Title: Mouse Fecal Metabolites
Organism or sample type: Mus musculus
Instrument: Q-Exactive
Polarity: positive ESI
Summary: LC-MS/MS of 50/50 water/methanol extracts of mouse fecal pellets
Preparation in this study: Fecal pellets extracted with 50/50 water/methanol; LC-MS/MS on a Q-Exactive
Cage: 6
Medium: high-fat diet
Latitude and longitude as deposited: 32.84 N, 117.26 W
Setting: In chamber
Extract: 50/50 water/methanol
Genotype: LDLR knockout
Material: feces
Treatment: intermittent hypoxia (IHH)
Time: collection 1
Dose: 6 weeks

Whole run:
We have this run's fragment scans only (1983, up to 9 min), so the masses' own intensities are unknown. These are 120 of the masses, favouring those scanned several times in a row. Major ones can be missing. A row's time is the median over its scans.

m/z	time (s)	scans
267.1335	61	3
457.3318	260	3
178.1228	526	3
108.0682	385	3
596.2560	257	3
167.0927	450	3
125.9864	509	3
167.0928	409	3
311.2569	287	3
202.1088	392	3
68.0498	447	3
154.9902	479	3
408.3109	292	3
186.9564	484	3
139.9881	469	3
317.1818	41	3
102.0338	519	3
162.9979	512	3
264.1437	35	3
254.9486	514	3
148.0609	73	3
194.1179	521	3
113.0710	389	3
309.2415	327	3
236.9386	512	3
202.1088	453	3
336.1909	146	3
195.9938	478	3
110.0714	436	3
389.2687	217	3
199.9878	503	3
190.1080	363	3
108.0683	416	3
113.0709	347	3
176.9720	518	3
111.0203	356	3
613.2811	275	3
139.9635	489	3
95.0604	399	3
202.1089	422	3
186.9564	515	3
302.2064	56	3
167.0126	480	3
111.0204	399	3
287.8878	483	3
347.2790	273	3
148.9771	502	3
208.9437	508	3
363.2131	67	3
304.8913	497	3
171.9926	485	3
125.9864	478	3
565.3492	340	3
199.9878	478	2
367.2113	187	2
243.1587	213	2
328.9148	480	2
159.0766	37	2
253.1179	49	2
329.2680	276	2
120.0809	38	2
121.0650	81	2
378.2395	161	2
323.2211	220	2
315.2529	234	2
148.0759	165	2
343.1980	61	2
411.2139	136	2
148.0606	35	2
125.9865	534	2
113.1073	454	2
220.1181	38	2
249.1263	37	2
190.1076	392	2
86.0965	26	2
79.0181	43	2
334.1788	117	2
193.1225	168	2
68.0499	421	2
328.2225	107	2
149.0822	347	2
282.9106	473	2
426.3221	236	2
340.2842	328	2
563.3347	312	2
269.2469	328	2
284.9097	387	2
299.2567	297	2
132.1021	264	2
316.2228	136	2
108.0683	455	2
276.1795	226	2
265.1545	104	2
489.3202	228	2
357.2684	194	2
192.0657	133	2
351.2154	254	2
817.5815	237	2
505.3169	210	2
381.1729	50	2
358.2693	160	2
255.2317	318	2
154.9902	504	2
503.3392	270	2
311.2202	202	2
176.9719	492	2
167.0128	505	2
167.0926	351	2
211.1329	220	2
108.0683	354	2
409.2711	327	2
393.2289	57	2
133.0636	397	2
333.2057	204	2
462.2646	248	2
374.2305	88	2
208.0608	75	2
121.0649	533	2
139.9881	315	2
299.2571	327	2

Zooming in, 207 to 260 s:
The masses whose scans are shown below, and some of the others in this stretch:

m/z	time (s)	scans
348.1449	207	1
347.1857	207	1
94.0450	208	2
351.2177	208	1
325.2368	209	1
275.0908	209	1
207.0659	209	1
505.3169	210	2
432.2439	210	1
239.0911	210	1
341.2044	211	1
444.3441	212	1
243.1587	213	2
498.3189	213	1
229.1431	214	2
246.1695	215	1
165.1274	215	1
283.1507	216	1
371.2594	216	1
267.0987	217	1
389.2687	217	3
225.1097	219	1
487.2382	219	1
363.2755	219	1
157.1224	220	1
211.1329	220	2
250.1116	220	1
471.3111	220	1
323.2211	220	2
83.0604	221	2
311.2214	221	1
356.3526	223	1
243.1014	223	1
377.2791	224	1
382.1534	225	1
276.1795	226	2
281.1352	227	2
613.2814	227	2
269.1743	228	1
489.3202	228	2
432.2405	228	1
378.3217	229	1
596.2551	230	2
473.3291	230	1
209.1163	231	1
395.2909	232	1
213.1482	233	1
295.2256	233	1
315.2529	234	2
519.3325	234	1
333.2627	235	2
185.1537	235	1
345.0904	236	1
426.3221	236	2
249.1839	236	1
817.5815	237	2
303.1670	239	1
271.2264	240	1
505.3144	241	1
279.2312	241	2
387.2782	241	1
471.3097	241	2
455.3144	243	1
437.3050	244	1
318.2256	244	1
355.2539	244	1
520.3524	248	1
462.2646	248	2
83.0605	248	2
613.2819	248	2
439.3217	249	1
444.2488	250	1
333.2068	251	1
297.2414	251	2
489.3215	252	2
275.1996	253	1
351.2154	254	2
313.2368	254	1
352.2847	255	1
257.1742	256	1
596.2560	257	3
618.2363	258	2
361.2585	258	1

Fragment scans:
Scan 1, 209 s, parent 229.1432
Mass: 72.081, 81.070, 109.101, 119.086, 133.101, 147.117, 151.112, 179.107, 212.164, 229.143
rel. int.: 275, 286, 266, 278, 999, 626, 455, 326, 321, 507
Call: Fragments with one fitting formula: 109.101 C8H13+, 81.070 C6H9+, 72.081 C4H10N+.

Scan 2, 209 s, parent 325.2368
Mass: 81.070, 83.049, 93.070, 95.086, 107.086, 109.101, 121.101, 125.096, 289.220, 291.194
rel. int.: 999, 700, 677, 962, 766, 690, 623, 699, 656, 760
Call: Fragments with one fitting formula: 109.101 C8H13+, 107.086 C8H11+, 95.086 C7H11+, 93.070 C7H9+, 81.070 C6H9+.

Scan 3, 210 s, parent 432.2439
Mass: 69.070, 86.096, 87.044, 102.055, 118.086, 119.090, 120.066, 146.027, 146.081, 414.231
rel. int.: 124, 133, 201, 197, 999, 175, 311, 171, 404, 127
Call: Tentative composition C21H38NO6S+. This scan alone may not settle the call.
Peak formulas, by exact mass:
m/z 69.070 C5H9+
m/z 86.096 C5H12N+
m/z 87.044 C4H7O2+
m/z 102.055 C4H8NO2+
m/z 118.086 C5H12NO2+
m/z 120.066 C4H10NO3+
m/z 146.027 C5H8NO2S+
m/z 146.081 C6H12NO3+
m/z 414.231 C21H36NO5S+

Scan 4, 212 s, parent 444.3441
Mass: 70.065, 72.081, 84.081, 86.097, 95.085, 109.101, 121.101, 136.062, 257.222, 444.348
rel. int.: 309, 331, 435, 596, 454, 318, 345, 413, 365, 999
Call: Fragments with one fitting formula: 109.101 C8H13+, 95.085 C7H11+, 86.097 C5H12N+, 84.081 C5H10N+, 72.081 C4H10N+, 70.065 C4H8N+. Candidate ion formulas, none certain: C23H46N3O5+, score 0.11.

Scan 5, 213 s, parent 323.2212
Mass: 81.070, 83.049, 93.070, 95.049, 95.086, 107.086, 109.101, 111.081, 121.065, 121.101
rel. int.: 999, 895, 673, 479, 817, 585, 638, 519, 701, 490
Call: Fragments with one fitting formula: 109.101 C8H13+, 107.086 C8H11+, 95.086 C7H11+, 93.070 C7H9+, 81.070 C6H9+.

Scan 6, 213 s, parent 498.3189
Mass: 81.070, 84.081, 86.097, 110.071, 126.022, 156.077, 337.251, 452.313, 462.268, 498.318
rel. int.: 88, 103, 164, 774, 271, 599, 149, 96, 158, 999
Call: Neutral losses: CH2O2 to 452.313. Fragments with one fitting formula: 86.097 C5H12N+, 84.081 C5H10N+, 81.070 C6H9+.

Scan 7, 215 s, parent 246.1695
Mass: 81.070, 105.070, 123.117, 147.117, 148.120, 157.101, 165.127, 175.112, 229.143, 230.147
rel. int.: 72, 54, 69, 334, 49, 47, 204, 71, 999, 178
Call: Likely the lipid FA 12:2;O2 (C12H20O4, [M+NH4]+).
Peak formulas, by exact mass:
m/z 81.070 C6H9+
m/z 105.070 C8H9+
m/z 123.117 C9H15+
m/z 147.117 C11H15+
m/z 157.101 C12H13+
m/z 165.127 C11H17O+
m/z 175.112 C12H15O+
m/z 229.143 C12H21O4+

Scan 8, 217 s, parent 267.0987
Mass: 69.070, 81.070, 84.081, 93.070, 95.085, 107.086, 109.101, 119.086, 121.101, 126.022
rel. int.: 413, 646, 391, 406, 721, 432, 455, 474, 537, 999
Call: Elutes with scan 7, and the two masses fit one molecule, C12H20O4, as [M+NH4]+ there and [M+K]+ here. Without that clue: Fragments with one fitting formula: 119.086 C9H11+, 109.101 C8H13+, 107.086 C8H11+, 95.085 C7H11+, 93.070 C7H9+, 84.081 C5H10N+, 81.070 C6H9+, 69.070 C5H9+.

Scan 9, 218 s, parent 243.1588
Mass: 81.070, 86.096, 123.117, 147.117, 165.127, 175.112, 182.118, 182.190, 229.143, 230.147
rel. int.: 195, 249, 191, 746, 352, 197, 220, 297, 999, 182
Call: Fragments with one fitting formula: 123.117 C9H15+, 86.096 C5H12N+, 81.070 C6H9+.

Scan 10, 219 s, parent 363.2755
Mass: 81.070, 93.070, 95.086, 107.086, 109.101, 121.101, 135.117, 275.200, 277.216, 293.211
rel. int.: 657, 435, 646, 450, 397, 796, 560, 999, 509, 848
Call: Tentative composition C19H39O6+.
Peak formulas, by exact mass:
m/z 81.070 C6H9+
m/z 93.070 C7H9+
m/z 95.086 C7H11+
m/z 107.086 C8H11+
m/z 109.101 C8H13+
m/z 135.117 C10H15+
m/z 275.200 C18H27O2+
m/z 277.216 C18H29O2+
m/z 293.211 C18H29O3+

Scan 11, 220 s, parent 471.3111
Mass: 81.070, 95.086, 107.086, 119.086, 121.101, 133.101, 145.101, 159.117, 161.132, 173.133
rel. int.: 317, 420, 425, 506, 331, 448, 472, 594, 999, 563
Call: Fragments with one fitting formula: 173.133 C13H17+, 161.132 C12H17+, 159.117 C12H15+, 145.101 C11H13+, 133.101 C10H13+, 119.086 C9H11+, 107.086 C8H11+, 95.086 C7H11+, 81.070 C6H9+.

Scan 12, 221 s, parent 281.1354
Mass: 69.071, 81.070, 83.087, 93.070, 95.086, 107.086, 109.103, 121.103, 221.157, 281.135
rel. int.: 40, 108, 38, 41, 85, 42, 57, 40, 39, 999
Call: Fragments with one fitting formula: 109.103 C8H13+, 107.086 C8H11+, 95.086 C7H11+, 93.070 C7H9+, 83.087 C6H11+, 81.070 C6H9+, 69.071 C5H9+.

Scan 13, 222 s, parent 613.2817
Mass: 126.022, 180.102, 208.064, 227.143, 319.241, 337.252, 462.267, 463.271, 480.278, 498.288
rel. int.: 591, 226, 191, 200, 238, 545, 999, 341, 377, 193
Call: [M+NH4]+ of C26H45NO10S2; a weak lead is 3-Sulfocholyltaurine, CC(CCC(=O)NCCS(=O)(=O)O)C1CCC2C3C(O)CC4CC(OS(=O)(=O)O)CCC4(C)C3CC(O)C12C or something close to it. Likely class: Steroids and steroid derivatives.
Peak formulas, by exact mass:
m/z 126.022 C2H8NO3S+
m/z 180.102 C10H14NO2+
m/z 208.064 C7H14NO4S+
m/z 227.143 C16H19O+
m/z 498.288 C23H48NO6S2+
Structure candidates for C26H45NO10S2 [M+NH4]+, most likely first:
3-Sulfocholyltaurine, CC(CCC(=O)NCCS(=O)(=O)O)C1CCC2C3C(O)CC4CC(OS(=O)(=O)O)CCC4(C)C3CC(O)C12C (28%)
CC(CCC(=O)NCCS(=O)(=O)O)C1CCC2C3C(OS(=O)(=O)O)CC4CC(O)CCC4(C)C3CC(O)C12C (14%)
CC(CCC(=O)NCCS(=O)(=O)O)C1CCC2C3C(O)CC4CC(O)CCC4(C)C3CC(OS(=O)(=O)O)C12C (in silico) (3%)
not listed (55%)

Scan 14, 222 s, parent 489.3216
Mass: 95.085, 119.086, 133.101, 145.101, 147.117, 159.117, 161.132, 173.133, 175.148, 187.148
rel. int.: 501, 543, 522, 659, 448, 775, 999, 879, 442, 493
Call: Fragments with one fitting formula: 173.133 C13H17+, 161.132 C12H17+, 159.117 C12H15+, 147.117 C11H15+, 145.101 C11H13+, 133.101 C10H13+, 119.086 C9H11+, 95.085 C7H11+.

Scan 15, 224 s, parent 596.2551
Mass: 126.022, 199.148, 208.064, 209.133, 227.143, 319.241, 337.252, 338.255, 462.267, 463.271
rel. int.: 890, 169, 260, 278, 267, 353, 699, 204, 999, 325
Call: Comes out with scan 13, and together they fit one molecule, C26H45NO10S2, as [M+NH4]+ there and [M+H]+ here. [M+H]+ of C26H45NO10S2; a weak lead is 3-Sulfocholyltaurine, CC(CCC(=O)NCCS(=O)(=O)O)C1CCC2C3C(O)CC4CC(OS(=O)(=O)O)CCC4(C)C3CC(O)C12C or something close to it. Likely class: Steroids and steroid derivatives.
Peak formulas, by exact mass:
m/z 126.022 C2H8NO3S+
m/z 199.148 C15H19+
m/z 208.064 C7H14NO4S+
m/z 209.133 C16H17+
m/z 227.143 C16H19O+
m/z 319.241 C24H31+
m/z 337.252 C24H33O+
Structure candidates for C26H45NO10S2 [M+H]+, most likely first:
3-Sulfocholyltaurine, CC(CCC(=O)NCCS(=O)(=O)O)C1CCC2C3C(O)CC4CC(OS(=O)(=O)O)CCC4(C)C3CC(O)C12C (40%)
CC(CCC(=O)NCCS(=O)(=O)O)C1CCC2C3C(OS(=O)(=O)O)CC4CC(O)CCC4(C)C3CC(O)C12C (13%)
CC(CCC(=O)NCCS(=O)(=O)O)C1CCC2C3C(OS(=O)(=O)O)C(O)C4CC(O)CCC4(C)C3CCC12C (6%)
not listed (41%)

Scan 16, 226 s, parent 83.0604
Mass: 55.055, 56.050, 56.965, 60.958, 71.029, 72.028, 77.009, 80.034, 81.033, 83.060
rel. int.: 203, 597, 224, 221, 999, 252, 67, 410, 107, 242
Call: Composition C4H7N2+; not identified further. This scan alone may not settle the call. Much of the strong signal is not assigned to this ion.

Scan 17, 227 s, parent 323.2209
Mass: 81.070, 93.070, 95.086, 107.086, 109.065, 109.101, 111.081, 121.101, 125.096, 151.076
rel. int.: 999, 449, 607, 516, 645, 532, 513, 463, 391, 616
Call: Fragments with one fitting formula: 109.101 C8H13+, 107.086 C8H11+, 95.086 C7H11+, 93.070 C7H9+, 81.070 C6H9+.

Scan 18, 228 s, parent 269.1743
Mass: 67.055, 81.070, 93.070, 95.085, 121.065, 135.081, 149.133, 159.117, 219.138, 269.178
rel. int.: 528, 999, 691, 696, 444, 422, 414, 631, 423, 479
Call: Fragments with one fitting formula: 149.133 C11H17+, 95.085 C7H11+, 93.070 C7H9+, 81.070 C6H9+, 67.055 C5H7+.

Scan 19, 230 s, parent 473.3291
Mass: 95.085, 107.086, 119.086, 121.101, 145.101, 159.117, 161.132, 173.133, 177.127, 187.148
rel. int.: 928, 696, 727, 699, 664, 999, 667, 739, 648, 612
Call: Fragments with one fitting formula: 173.133 C13H17+, 161.132 C12H17+, 159.117 C12H15+, 145.101 C11H13+, 119.086 C9H11+, 107.086 C8H11+, 95.085 C7H11+.

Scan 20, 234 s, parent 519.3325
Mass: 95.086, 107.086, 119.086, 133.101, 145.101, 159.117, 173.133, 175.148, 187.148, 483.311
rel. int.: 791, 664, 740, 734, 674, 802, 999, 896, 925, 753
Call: Neutral losses: 2 H2O to 483.311. Fragments with one fitting formula: 173.133 C13H17+, 159.117 C12H15+, 145.101 C11H13+, 133.101 C10H13+, 119.086 C9H11+, 107.086 C8H11+, 95.086 C7H11+.

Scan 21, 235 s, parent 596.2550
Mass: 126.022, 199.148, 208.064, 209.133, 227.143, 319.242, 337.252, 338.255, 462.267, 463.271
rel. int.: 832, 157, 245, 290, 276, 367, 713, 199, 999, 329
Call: This mass peaks at the same time as that of scan 13, and the two masses fit one molecule, C26H45NO10S2, as [M+NH4]+ there and [M+H]+ here. [M+H]+ of C26H45NO10S2; a weak lead is 3-Sulfocholyltaurine, CC(CCC(=O)NCCS(=O)(=O)O)C1CCC2C3C(O)CC4CC(OS(=O)(=O)O)CCC4(C)C3CC(O)C12C or something close to it. Likely class: Steroids and steroid derivatives.
Peak formulas, by exact mass:
m/z 126.022 C2H8NO3S+
m/z 199.148 C15H19+
m/z 208.064 C7H14NO4S+
m/z 209.133 C16H17+
m/z 227.143 C16H19O+
m/z 319.242 C24H31+
m/z 337.252 C24H33O+
Structure candidates for C26H45NO10S2 [M+H]+, most likely first:
3-Sulfocholyltaurine, CC(CCC(=O)NCCS(=O)(=O)O)C1CCC2C3C(O)CC4CC(OS(=O)(=O)O)CCC4(C)C3CC(O)C12C (40%)
CC(CCC(=O)NCCS(=O)(=O)O)C1CCC2C3C(OS(=O)(=O)O)CC4CC(O)CCC4(C)C3CC(O)C12C (13%)
CC(CCC(=O)NCCS(=O)(=O)O)C1CCC2C3C(OS(=O)(=O)O)C(O)C4CC(O)CCC4(C)C3CCC12C (6%)
not listed (41%)

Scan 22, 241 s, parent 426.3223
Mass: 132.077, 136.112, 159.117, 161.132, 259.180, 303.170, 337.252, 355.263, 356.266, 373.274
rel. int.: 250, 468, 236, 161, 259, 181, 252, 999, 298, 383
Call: Composition C24H44NO5+; not identified further. Likely class: Steroids and steroid derivatives.
Peak formulas, by exact mass:
m/z 159.117 C12H15+
m/z 161.132 C12H17+
m/z 337.252 C24H33O+
m/z 355.263 C24H35O2+
m/z 373.274 C24H37O3+

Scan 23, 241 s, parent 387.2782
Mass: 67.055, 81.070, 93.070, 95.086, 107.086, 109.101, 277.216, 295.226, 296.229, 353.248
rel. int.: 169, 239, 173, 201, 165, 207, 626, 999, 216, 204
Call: Fragments with one fitting formula: 109.101 C8H13+, 107.086 C8H11+, 95.086 C7H11+, 93.070 C7H9+, 81.070 C6H9+, 67.055 C5H7+.

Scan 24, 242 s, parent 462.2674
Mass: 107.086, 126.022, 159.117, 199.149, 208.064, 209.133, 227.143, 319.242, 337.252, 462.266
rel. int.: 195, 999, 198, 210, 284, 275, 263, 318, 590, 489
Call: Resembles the [M+H-2H2O]+ spectrum of (((7a,12b)-7,12-dihydroxy-24-oxocholan-24-yl)amino)ethanesulfonic acid (CC(CCC(=O)NCCS(=O)(=O)O)C1CCC2C3C(O)CC4CCCCC4(C)C3CC(O)C12C, m/z 464.2829); the precursor differs by -H2. (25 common, 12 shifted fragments) Ion formula C26H40NO4S+. Treat the relationship as a lead only.
Peak formulas, by exact mass:
m/z 107.086 C8H11+
m/z 126.022 C2H8NO3S+
m/z 159.117 C12H15+
m/z 199.149 C15H19+
m/z 208.064 C7H14NO4S+
m/z 209.133 C16H17+
m/z 227.143 C16H19O+
m/z 319.242 C24H31+
m/z 337.252 C24H33O+
m/z 462.266 precursor

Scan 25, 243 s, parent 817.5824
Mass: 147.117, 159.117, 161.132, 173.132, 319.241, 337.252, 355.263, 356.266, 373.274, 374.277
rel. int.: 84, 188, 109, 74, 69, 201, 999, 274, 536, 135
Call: Composition C48H81O10+; not identified further. Likely class: Steroids and steroid derivatives.
Peak formulas, by exact mass:
m/z 147.117 C11H15+
m/z 159.117 C12H15+
m/z 161.132 C12H17+
m/z 173.132 C13H17+
m/z 319.241 C24H31+
m/z 337.252 C24H33O+
m/z 355.263 C24H35O2+
m/z 373.274 C24H37O3+

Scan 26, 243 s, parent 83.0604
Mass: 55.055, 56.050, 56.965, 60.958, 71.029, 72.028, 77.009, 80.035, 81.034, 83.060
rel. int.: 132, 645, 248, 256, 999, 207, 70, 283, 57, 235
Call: Composition C4H7N2+; not identified further. This scan alone may not settle the call. Much of the strong signal is not assigned to this ion.

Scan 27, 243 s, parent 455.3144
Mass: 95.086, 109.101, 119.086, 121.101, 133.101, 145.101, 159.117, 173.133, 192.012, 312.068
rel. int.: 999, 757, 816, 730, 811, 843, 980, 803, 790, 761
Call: Fragments with one fitting formula: 173.133 C13H17+, 159.117 C12H15+, 145.101 C11H13+, 133.101 C10H13+, 119.086 C9H11+, 109.101 C8H13+, 95.086 C7H11+.

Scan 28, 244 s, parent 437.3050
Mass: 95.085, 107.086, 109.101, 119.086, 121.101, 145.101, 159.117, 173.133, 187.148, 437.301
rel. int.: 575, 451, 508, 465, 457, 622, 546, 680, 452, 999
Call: Fragments with one fitting formula: 173.133 C13H17+, 159.117 C12H15+, 145.101 C11H13+, 119.086 C9H11+, 109.101 C8H13+, 107.086 C8H11+, 95.085 C7H11+.

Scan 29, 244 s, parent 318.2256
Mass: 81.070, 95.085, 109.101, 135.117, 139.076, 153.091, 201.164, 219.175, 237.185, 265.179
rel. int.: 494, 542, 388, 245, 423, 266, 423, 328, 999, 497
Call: Fragments with one fitting formula: 135.117 C10H15+, 109.101 C8H13+, 95.085 C7H11+, 81.070 C6H9+. Candidate ion formulas, none certain: C16H32NO5+, score 0.24. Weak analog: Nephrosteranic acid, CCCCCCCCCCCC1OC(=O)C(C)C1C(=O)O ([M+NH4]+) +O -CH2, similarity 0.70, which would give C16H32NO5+.

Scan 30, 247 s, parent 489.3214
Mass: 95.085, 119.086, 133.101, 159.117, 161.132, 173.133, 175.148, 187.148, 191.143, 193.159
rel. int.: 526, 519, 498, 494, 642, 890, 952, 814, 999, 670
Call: Likely formula C29H44O6 ([M+H]+, ion C29H45O6+).
Peak formulas, by exact mass:
m/z 95.085 C7H11+
m/z 119.086 C9H11+
m/z 133.101 C10H13+
m/z 159.117 C12H15+
m/z 161.132 C12H17+
m/z 173.133 C13H17+
m/z 175.148 C13H19+
m/z 187.148 C14H19+
m/z 191.143 C13H19O+
m/z 193.159 C13H21O+
Structure candidates for C29H44O6 [M+H]+, most likely first:
CC1(C)CCC2(C(=O)O)CCC3=C(CCC4C3(C)CCC3C4(C)CC(O)C(O)C3(C)C(=O)O)C2C1 (16%)
not listed (84%)

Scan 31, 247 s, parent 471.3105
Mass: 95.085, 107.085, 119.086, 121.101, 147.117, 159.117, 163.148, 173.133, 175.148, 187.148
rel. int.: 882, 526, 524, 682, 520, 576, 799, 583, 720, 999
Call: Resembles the [M+H-H2O]+ spectrum of Arjungenin (CC1(C)CCC2(C(=O)O)CCC3(C)C(=CCC4C5(C)CC(O)C(O)C(C)(CO)C5CCC43C)C2C1O, m/z 487.3418); the precursor differs by -CH4. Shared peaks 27, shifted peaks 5. Ion formula C29H43O5+. The scaffold is a hypothesis.
Peak formulas, by exact mass:
m/z 95.085 C7H11+
m/z 107.085 C8H11+
m/z 119.086 C9H11+
m/z 147.117 C11H15+
m/z 159.117 C12H15+
m/z 163.148 C12H19+
m/z 173.133 C13H17+
m/z 175.148 C13H19+
m/z 187.148 C14H19+

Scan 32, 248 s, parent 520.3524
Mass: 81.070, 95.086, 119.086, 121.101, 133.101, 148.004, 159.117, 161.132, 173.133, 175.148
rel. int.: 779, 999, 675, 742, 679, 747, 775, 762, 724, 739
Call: Fragments with one fitting formula: 173.133 C13H17+, 161.132 C12H17+, 159.117 C12H15+, 133.101 C10H13+, 119.086 C9H11+, 95.086 C7H11+, 81.070 C6H9+. Candidate ion formulas, none certain: C30H51NO4P+, score 0.08.

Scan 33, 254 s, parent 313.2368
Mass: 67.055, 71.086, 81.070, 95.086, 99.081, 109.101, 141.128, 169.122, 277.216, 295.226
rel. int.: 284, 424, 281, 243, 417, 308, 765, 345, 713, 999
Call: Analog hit: FA 18:2;O | [M+H]+ | delta +15.9949 | +O. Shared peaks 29, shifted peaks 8. That gives C18H32O4 ([M+H]+). Treat the relationship as a lead only.
Peak formulas, by exact mass:
m/z 67.055 C5H7+
m/z 71.086 C5H11+
m/z 81.070 C6H9+
m/z 95.086 C7H11+
m/z 99.081 C6H11O+
m/z 109.101 C8H13+
m/z 169.122 C10H17O2+
m/z 277.216 C18H29O2+
m/z 295.226 C18H31O3+

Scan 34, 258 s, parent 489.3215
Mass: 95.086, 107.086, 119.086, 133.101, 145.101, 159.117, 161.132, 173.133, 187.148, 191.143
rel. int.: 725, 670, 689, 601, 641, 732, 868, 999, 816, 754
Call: Likely formula C29H44O6 ([M+H]+, ion C29H45O6+).
Peak formulas, by exact mass:
m/z 95.086 C7H11+
m/z 107.086 C8H11+
m/z 119.086 C9H11+
m/z 133.101 C10H13+
m/z 145.101 C11H13+
m/z 159.117 C12H15+
m/z 161.132 C12H17+
m/z 173.133 C13H17+
m/z 187.148 C14H19+
m/z 191.143 C13H19O+
Structure candidates for C29H44O6 [M+H]+, most likely first:
CC1(C)CCC2(C(=O)O)CCC3=C(CCC4C3(C)CCC3C4(C)CC(O)C(O)C3(C)C(=O)O)C2C1 (15%)
not listed (85%)

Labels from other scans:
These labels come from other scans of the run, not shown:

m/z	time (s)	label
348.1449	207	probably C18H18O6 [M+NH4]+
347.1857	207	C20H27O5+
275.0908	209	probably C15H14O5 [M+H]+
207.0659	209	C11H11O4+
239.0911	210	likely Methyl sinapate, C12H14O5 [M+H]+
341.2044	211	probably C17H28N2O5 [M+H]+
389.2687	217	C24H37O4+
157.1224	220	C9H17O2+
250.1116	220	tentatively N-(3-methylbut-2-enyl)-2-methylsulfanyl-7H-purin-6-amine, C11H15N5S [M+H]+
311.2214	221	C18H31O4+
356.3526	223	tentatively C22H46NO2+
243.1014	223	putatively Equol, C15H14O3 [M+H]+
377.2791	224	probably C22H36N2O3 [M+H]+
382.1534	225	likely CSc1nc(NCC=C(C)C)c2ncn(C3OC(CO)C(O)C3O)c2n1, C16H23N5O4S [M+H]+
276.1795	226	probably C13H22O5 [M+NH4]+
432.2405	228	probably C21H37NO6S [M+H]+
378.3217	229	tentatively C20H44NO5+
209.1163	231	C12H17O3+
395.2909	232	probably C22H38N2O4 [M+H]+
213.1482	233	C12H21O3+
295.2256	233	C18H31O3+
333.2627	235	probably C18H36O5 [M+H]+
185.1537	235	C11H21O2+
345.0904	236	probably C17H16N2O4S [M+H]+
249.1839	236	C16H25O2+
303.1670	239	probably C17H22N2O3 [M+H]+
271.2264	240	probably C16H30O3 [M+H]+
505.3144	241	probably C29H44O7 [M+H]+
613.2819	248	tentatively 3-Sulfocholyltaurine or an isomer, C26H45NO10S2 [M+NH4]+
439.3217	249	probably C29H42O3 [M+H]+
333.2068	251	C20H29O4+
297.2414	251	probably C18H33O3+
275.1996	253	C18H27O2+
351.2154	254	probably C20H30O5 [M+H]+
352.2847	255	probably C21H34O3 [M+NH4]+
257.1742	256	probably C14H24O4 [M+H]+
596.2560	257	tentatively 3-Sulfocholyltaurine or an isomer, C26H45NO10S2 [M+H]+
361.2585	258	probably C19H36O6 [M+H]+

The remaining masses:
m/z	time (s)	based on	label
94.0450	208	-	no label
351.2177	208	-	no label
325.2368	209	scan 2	no label
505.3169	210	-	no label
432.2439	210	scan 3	tentatively C21H38NO6S+
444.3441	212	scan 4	no label
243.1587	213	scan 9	no label
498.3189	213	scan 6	no label
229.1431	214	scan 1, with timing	probably [M+H]+ of the molecule that gives 246.1695 (likely FA 12:2;O2)
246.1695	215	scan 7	likely FA 12:2;O2, C12H20O4 [M+NH4]+
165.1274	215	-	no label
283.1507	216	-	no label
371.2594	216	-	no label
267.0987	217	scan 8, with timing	probably [M+K]+ of the molecule that gives 246.1695 (likely FA 12:2;O2)
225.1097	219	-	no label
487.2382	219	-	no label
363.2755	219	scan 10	tentatively C19H39O6+
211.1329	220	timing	probably [M+H-H2O]+ of the molecule that gives 246.1695 (likely FA 12:2;O2)
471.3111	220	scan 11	no label
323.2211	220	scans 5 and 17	no label
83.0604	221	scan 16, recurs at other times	probably C4H7N2+ (the spectrum may be mixed) (perhaps background, or a peak's tail)
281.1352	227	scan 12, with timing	probably [M+Na]+ of the molecule that gives 276.1795 (C13H22O5)
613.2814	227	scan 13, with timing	probably [M+NH4]+ of the molecule that gives 596.2551 (tentatively 3-Sulfocholyltaurine or an isomer)
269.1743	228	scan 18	no label
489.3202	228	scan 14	no label
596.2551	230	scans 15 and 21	tentatively 3-Sulfocholyltaurine or an isomer, C26H45NO10S2 [M+H]+
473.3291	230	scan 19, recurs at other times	no label (perhaps background, or a peak's tail)
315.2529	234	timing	probably [M+H-H2O]+ of the molecule that gives 333.2627 (C18H36O5)
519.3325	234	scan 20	no label
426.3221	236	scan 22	C24H44NO5+
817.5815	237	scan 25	C48H81O10+
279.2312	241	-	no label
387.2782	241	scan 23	no label
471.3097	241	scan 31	C29H43O5+
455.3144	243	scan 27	no label
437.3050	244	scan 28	no label
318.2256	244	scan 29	no label
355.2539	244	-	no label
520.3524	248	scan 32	no label
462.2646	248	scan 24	C26H40NO4S+
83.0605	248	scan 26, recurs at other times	probably C4H7N2+ (the spectrum may be mixed) (perhaps background, or a peak's tail)
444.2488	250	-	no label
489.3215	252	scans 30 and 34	probably C29H44O6 [M+H]+
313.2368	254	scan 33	probably C18H32O4 [M+H]+
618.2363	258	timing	probably [M+Na]+ of the molecule that gives 596.2560 (tentatively 3-Sulfocholyltaurine or an isomer)

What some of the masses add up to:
- At 215 s, 4 masses probably come from one molecule, likely FA 12:2;O2 (C12H20O4): 246.1695 [M+NH4]+, 229.1431 [M+H]+, 267.0987 [M+K]+ and 211.1329 [M+H-H2O]+.
- At 226 s, 2 masses probably come from one molecule, C13H22O5: 276.1795 [M+NH4]+ and 281.1352 [M+Na]+.
- At 230 s, 2 masses probably come from one molecule, tentatively 3-Sulfocholyltaurine or an isomer (C26H45NO10S2): 596.2551 [M+H]+ and 613.2814 [M+NH4]+.
- At 235 s, 2 masses probably come from one molecule, C18H36O5: 333.2627 [M+H]+ and 315.2529 [M+H-H2O]+.
- At 257 s, 2 masses probably come from one molecule, tentatively 3-Sulfocholyltaurine or an isomer (C26H45NO10S2): 596.2560 [M+H]+ and 618.2363 [M+Na]+.